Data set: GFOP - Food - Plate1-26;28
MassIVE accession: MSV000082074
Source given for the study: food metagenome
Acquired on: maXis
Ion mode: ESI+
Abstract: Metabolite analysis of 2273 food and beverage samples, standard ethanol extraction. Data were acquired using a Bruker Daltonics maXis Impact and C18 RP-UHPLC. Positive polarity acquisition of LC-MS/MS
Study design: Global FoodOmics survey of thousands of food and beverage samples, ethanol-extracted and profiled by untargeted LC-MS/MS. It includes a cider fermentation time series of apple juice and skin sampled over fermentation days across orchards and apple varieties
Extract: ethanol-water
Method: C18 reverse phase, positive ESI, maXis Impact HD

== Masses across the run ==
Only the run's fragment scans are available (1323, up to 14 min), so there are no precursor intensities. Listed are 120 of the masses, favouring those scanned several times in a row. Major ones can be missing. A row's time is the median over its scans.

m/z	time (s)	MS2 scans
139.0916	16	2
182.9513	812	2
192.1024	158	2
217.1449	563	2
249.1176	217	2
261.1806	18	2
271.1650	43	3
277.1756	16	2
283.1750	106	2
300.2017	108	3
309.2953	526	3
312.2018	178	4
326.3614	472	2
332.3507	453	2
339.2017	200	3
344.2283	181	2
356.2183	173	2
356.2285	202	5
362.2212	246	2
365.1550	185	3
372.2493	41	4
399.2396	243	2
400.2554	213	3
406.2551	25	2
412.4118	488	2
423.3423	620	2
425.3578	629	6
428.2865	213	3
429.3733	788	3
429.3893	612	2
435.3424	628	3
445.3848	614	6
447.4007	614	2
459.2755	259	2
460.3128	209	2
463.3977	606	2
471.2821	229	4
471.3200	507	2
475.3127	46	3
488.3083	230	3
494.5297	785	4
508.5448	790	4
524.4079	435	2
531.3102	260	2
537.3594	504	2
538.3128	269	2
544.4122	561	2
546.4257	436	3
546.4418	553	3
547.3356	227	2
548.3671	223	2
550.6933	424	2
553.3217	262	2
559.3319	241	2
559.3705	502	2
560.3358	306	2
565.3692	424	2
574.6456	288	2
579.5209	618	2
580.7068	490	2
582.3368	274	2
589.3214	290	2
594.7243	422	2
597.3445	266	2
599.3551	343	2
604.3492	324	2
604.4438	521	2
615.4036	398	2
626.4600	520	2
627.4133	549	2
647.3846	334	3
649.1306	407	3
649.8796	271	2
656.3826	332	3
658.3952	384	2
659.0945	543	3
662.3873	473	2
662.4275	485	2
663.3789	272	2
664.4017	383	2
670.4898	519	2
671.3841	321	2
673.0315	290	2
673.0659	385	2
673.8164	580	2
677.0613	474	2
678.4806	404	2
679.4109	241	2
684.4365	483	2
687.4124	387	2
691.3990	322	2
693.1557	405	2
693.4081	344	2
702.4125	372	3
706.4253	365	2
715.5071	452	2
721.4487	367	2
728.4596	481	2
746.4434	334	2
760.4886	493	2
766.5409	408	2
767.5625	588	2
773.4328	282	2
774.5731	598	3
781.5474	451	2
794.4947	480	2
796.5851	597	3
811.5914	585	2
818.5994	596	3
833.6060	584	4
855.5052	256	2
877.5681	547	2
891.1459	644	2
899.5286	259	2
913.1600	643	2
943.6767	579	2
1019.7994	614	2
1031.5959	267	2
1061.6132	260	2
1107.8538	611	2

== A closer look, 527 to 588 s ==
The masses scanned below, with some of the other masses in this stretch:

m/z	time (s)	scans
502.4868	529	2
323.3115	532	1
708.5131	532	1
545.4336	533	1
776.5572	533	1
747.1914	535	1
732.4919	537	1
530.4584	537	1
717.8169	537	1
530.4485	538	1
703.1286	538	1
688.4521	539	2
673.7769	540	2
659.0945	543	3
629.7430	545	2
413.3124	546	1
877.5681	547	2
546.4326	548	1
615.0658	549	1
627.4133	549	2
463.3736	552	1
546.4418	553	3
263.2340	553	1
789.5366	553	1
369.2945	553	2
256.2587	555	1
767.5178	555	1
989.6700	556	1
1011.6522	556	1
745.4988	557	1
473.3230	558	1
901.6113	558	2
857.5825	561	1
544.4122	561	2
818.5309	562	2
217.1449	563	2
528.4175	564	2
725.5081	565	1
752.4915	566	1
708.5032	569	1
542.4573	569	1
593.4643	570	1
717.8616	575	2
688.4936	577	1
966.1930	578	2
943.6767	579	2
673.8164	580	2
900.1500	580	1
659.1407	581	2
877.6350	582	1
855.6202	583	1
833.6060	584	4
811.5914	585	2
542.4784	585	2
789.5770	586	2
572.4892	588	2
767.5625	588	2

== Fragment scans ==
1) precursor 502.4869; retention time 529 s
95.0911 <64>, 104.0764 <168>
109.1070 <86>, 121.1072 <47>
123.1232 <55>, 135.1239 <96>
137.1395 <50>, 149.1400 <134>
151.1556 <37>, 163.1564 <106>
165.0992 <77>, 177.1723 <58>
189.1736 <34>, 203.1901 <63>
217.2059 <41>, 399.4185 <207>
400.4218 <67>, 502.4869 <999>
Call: By mass alone: 163.1564 C6H19N4O+, 149.1400 C5H17N4O+.

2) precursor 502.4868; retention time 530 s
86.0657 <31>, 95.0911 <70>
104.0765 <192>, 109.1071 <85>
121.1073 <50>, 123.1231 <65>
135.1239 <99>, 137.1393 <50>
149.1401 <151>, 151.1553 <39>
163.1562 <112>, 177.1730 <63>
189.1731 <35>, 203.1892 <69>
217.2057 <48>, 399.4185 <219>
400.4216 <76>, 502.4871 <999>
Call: By mass alone: 163.1562 C6H19N4O+, 149.1401 C5H17N4O+.

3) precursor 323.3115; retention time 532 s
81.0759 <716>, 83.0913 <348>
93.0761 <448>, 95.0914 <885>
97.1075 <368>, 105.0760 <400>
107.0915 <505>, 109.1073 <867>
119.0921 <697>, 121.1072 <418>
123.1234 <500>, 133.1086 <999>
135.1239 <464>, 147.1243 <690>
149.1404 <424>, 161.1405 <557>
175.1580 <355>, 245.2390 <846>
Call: By mass alone: 149.1404 C5H17N4O+.

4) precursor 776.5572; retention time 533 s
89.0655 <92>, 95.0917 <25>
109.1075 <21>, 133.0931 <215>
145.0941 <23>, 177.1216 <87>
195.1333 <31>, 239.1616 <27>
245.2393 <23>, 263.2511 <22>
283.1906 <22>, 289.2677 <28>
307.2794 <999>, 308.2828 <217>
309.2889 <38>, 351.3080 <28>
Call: Tentative composition C42H80O10P+. The selected precursor is its M+1 isotope peak.

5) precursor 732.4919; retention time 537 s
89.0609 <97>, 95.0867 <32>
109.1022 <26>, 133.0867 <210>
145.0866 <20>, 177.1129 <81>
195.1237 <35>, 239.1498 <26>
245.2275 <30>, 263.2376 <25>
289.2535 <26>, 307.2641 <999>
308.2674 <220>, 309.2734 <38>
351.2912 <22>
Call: By mass alone: 89.0609 C4H9O2+.

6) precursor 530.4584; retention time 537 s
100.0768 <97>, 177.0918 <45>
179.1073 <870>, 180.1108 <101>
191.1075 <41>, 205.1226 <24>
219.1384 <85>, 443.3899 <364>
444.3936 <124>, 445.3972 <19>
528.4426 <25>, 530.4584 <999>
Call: Candidate ion formulas, none certain: C34H60NO3+ 0.59. The first would be C34H59NO3 as [M+H]+. Under C34H60NO3+: peaks explained: 443.3899 C30H51O2+, 219.1384 C14H19O2+, 191.1075 C12H15O2+, 179.1073 C11H15O2+, 177.0918 C11H13O2+, 100.0768 C5H10NO+.

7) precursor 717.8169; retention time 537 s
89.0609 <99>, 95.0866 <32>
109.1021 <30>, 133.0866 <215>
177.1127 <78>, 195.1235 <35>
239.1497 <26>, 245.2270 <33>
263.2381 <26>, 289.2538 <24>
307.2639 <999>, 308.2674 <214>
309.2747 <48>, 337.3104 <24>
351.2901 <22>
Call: By mass alone: 89.0609 C4H9O2+.

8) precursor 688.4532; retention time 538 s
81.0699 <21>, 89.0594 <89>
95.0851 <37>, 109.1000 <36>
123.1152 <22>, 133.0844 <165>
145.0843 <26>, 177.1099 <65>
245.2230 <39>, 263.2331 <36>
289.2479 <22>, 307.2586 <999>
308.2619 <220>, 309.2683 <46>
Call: Tentative composition C36H67NO9P+. Another ion of the same compound would help confirm this. Much of the strong signal is not assigned to this ion.

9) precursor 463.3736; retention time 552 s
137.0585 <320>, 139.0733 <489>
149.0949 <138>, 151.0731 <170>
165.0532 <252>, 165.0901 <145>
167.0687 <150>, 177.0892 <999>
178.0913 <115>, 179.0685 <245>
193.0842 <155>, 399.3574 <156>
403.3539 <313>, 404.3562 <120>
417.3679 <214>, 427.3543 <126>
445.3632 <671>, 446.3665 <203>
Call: Mass differences fit H2O to 445.3632, CH2O2 to 417.3679, C2H4O2 to 403.3539, CH2O2 + H2O to 399.3574.

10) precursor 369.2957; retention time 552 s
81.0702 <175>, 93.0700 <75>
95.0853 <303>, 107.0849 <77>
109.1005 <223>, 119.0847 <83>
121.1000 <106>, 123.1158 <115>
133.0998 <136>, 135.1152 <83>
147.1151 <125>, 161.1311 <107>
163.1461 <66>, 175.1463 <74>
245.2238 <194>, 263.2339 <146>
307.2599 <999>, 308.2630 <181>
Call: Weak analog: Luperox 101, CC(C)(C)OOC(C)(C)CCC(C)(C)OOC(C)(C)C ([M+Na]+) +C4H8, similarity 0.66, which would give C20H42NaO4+. By mass alone: 95.0853 C7H11+, 93.0700 C7H9+, 81.0702 C6H9+.

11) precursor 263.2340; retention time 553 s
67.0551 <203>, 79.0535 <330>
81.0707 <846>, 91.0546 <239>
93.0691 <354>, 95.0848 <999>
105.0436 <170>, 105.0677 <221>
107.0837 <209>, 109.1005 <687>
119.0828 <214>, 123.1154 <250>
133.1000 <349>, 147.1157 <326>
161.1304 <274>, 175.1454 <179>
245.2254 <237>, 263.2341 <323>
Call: Unassigned.

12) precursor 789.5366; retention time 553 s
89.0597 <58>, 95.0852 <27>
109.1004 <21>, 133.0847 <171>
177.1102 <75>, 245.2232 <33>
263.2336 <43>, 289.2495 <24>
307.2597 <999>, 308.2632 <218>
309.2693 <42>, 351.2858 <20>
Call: Tentative composition C41H78N2O10P+. Another ion of the same compound would help confirm this.
Peak assignments: 263.2336 = C13H31N2O3+; 307.2597 = C15H35N2O4+

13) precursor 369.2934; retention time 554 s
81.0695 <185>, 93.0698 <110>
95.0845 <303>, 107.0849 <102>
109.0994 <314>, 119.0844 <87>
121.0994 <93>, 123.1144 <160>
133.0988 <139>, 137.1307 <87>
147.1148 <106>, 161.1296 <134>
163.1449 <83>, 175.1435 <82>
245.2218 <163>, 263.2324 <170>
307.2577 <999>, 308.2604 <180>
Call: By mass alone: 93.0698 C7H9+, 81.0695 C6H9+.

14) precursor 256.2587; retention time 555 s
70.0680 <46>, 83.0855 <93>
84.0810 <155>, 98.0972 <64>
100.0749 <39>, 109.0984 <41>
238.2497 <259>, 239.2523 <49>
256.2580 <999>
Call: Mass differences fit H2O to 238.2497.

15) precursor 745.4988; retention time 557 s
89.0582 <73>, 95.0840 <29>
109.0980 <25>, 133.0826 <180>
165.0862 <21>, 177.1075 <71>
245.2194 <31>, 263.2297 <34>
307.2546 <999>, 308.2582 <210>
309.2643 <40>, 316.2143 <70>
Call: Tentative composition C38H75NaO10P+.

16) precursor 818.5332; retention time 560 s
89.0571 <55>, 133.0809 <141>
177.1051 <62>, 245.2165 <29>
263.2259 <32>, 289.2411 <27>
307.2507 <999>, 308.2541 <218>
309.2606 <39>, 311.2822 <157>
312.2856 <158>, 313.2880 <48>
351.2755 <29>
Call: Ion C44H78NNaO9P+, likely [M+Na]+ of C44H78NO9P; structure open. A better scan would help confirm this.

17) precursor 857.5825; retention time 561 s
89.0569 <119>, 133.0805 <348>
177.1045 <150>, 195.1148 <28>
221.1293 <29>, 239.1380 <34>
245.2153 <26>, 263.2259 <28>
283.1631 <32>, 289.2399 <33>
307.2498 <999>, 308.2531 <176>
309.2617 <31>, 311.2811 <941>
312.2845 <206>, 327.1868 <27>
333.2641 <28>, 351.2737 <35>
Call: Tentatively the lipid PC 40:6 (C48H84NO8P, [M+Na]+). The selected precursor is its M+1 isotope peak.

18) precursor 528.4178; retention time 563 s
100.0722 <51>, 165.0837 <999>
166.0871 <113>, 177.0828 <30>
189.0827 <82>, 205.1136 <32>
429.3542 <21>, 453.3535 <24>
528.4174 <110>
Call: Candidate ion formulas, none certain: C30H59NO4P+ 0.24.

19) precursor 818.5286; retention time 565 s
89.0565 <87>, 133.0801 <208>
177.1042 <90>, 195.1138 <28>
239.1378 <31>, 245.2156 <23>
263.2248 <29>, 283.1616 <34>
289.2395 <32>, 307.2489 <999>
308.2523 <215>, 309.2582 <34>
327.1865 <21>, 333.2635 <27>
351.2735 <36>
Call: Ion C44H78NNaO9P+, likely [M+Na]+ of C44H78NO9P; structure open. A better scan would help confirm this.
Peak assignments: 307.2489 = C16H35O5+

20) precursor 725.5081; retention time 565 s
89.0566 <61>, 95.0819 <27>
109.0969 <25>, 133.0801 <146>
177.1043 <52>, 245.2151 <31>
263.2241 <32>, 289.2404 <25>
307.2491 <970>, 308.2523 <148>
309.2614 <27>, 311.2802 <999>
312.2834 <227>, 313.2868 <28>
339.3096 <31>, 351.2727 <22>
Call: The ion is C41H74O8P+. A better scan would help confirm this.

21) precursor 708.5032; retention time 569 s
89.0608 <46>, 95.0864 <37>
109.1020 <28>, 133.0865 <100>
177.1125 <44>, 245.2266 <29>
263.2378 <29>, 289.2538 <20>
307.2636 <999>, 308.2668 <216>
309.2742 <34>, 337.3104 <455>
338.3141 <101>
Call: Tentatively the lipid HexCer 32:2;O3 (C38H71NO9, [M+Na]+). Another ion of the same compound would help confirm this.

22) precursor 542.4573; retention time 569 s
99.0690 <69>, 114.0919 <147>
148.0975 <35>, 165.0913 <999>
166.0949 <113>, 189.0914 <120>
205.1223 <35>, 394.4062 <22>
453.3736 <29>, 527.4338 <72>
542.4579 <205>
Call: Candidate ion formulas, none certain: C35H60NO3+ 0.73. The first would be C35H59NO3 as [M+H]+. Under C35H60NO3+: fragment formulas: 189.0914 C12H13O2+, 165.0913 C10H13O2+, 114.0919 C6H12NO+.

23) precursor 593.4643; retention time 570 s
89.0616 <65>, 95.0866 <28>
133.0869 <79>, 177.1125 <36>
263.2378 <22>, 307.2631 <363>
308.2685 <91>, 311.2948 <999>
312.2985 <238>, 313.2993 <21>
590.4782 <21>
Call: [M+H]+ of C32H64O9; a weak lead is CCCCCCCCCCCCCCCCCC(=O)OCCOCCOCCOCCOCCOCCOCCO or something close to it.
Peak assignments: 307.2631 = C20H35O2+; 311.2948 = C20H39O2+

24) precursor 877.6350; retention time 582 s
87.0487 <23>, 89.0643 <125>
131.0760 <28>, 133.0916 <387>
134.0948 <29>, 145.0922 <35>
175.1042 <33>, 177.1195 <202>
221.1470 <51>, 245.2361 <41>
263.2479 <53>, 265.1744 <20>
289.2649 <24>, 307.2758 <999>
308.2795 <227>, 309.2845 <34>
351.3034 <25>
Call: Tentative composition C46H89N2O13+. Another ion of the same compound would help confirm this.
Peak assignments: 263.2479 = C17H31N2+; 307.2758 = C19H35N2O+

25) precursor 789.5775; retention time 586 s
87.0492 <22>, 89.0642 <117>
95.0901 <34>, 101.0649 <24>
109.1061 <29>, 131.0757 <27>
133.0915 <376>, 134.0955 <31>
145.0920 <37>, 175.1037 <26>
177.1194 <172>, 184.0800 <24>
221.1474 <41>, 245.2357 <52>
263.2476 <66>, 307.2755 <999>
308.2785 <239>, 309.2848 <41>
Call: Tentative composition C42H82N2O9P+. Another ion of the same compound would help confirm this.
Peak assignments: 263.2476 = C17H31N2+

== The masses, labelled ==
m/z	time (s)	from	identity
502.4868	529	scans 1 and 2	no label
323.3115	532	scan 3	no label
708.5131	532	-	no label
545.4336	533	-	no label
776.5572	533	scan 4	perhaps an isotope peak of C42H80O10P+
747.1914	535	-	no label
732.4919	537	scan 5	no label
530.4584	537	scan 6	no label
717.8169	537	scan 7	no label
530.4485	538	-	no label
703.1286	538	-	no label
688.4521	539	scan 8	tentatively C36H67NO9P+ (the spectrum may be mixed)
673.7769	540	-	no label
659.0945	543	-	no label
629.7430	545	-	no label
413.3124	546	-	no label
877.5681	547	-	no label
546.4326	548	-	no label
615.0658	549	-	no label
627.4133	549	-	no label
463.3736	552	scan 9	no label
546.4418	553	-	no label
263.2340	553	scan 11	no label
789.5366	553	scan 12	tentatively C41H78N2O10P+
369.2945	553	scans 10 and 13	no label
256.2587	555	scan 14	no label
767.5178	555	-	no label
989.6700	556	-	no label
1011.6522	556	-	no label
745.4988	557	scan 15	tentatively C38H75NaO10P+
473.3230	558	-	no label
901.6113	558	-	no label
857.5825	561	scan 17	perhaps an isotope peak of C48H84NNaO8P+
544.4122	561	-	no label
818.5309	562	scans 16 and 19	probably C44H78NO9P [M+Na]+
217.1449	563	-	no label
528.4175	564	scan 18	no label
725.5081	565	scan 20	probably C41H74O8P+
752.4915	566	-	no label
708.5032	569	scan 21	tentatively HexCer 32:2;O3, C38H71NO9 [M+Na]+
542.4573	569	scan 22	no label
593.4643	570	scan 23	tentatively CCCCCCCCCCCCCCCCCC(=O)OCCOCCOCCOCCOCCOCCOCCO or an isomer, C32H64O9 [M+H]+, usually a lab contaminant
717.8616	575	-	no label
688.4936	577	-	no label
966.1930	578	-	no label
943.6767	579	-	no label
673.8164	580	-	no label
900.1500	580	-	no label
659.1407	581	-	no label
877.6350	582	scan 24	tentatively C46H89N2O13+
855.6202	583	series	probably an ethoxylated polymer, in a series with steps of C2H4O
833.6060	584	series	probably an ethoxylated polymer, in a series with steps of C2H4O
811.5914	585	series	probably an ethoxylated polymer, in a series with steps of C2H4O
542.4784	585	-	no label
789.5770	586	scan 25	tentatively C42H82N2O9P+
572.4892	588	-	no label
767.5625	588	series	probably an ethoxylated polymer, in a series with steps of C2H4O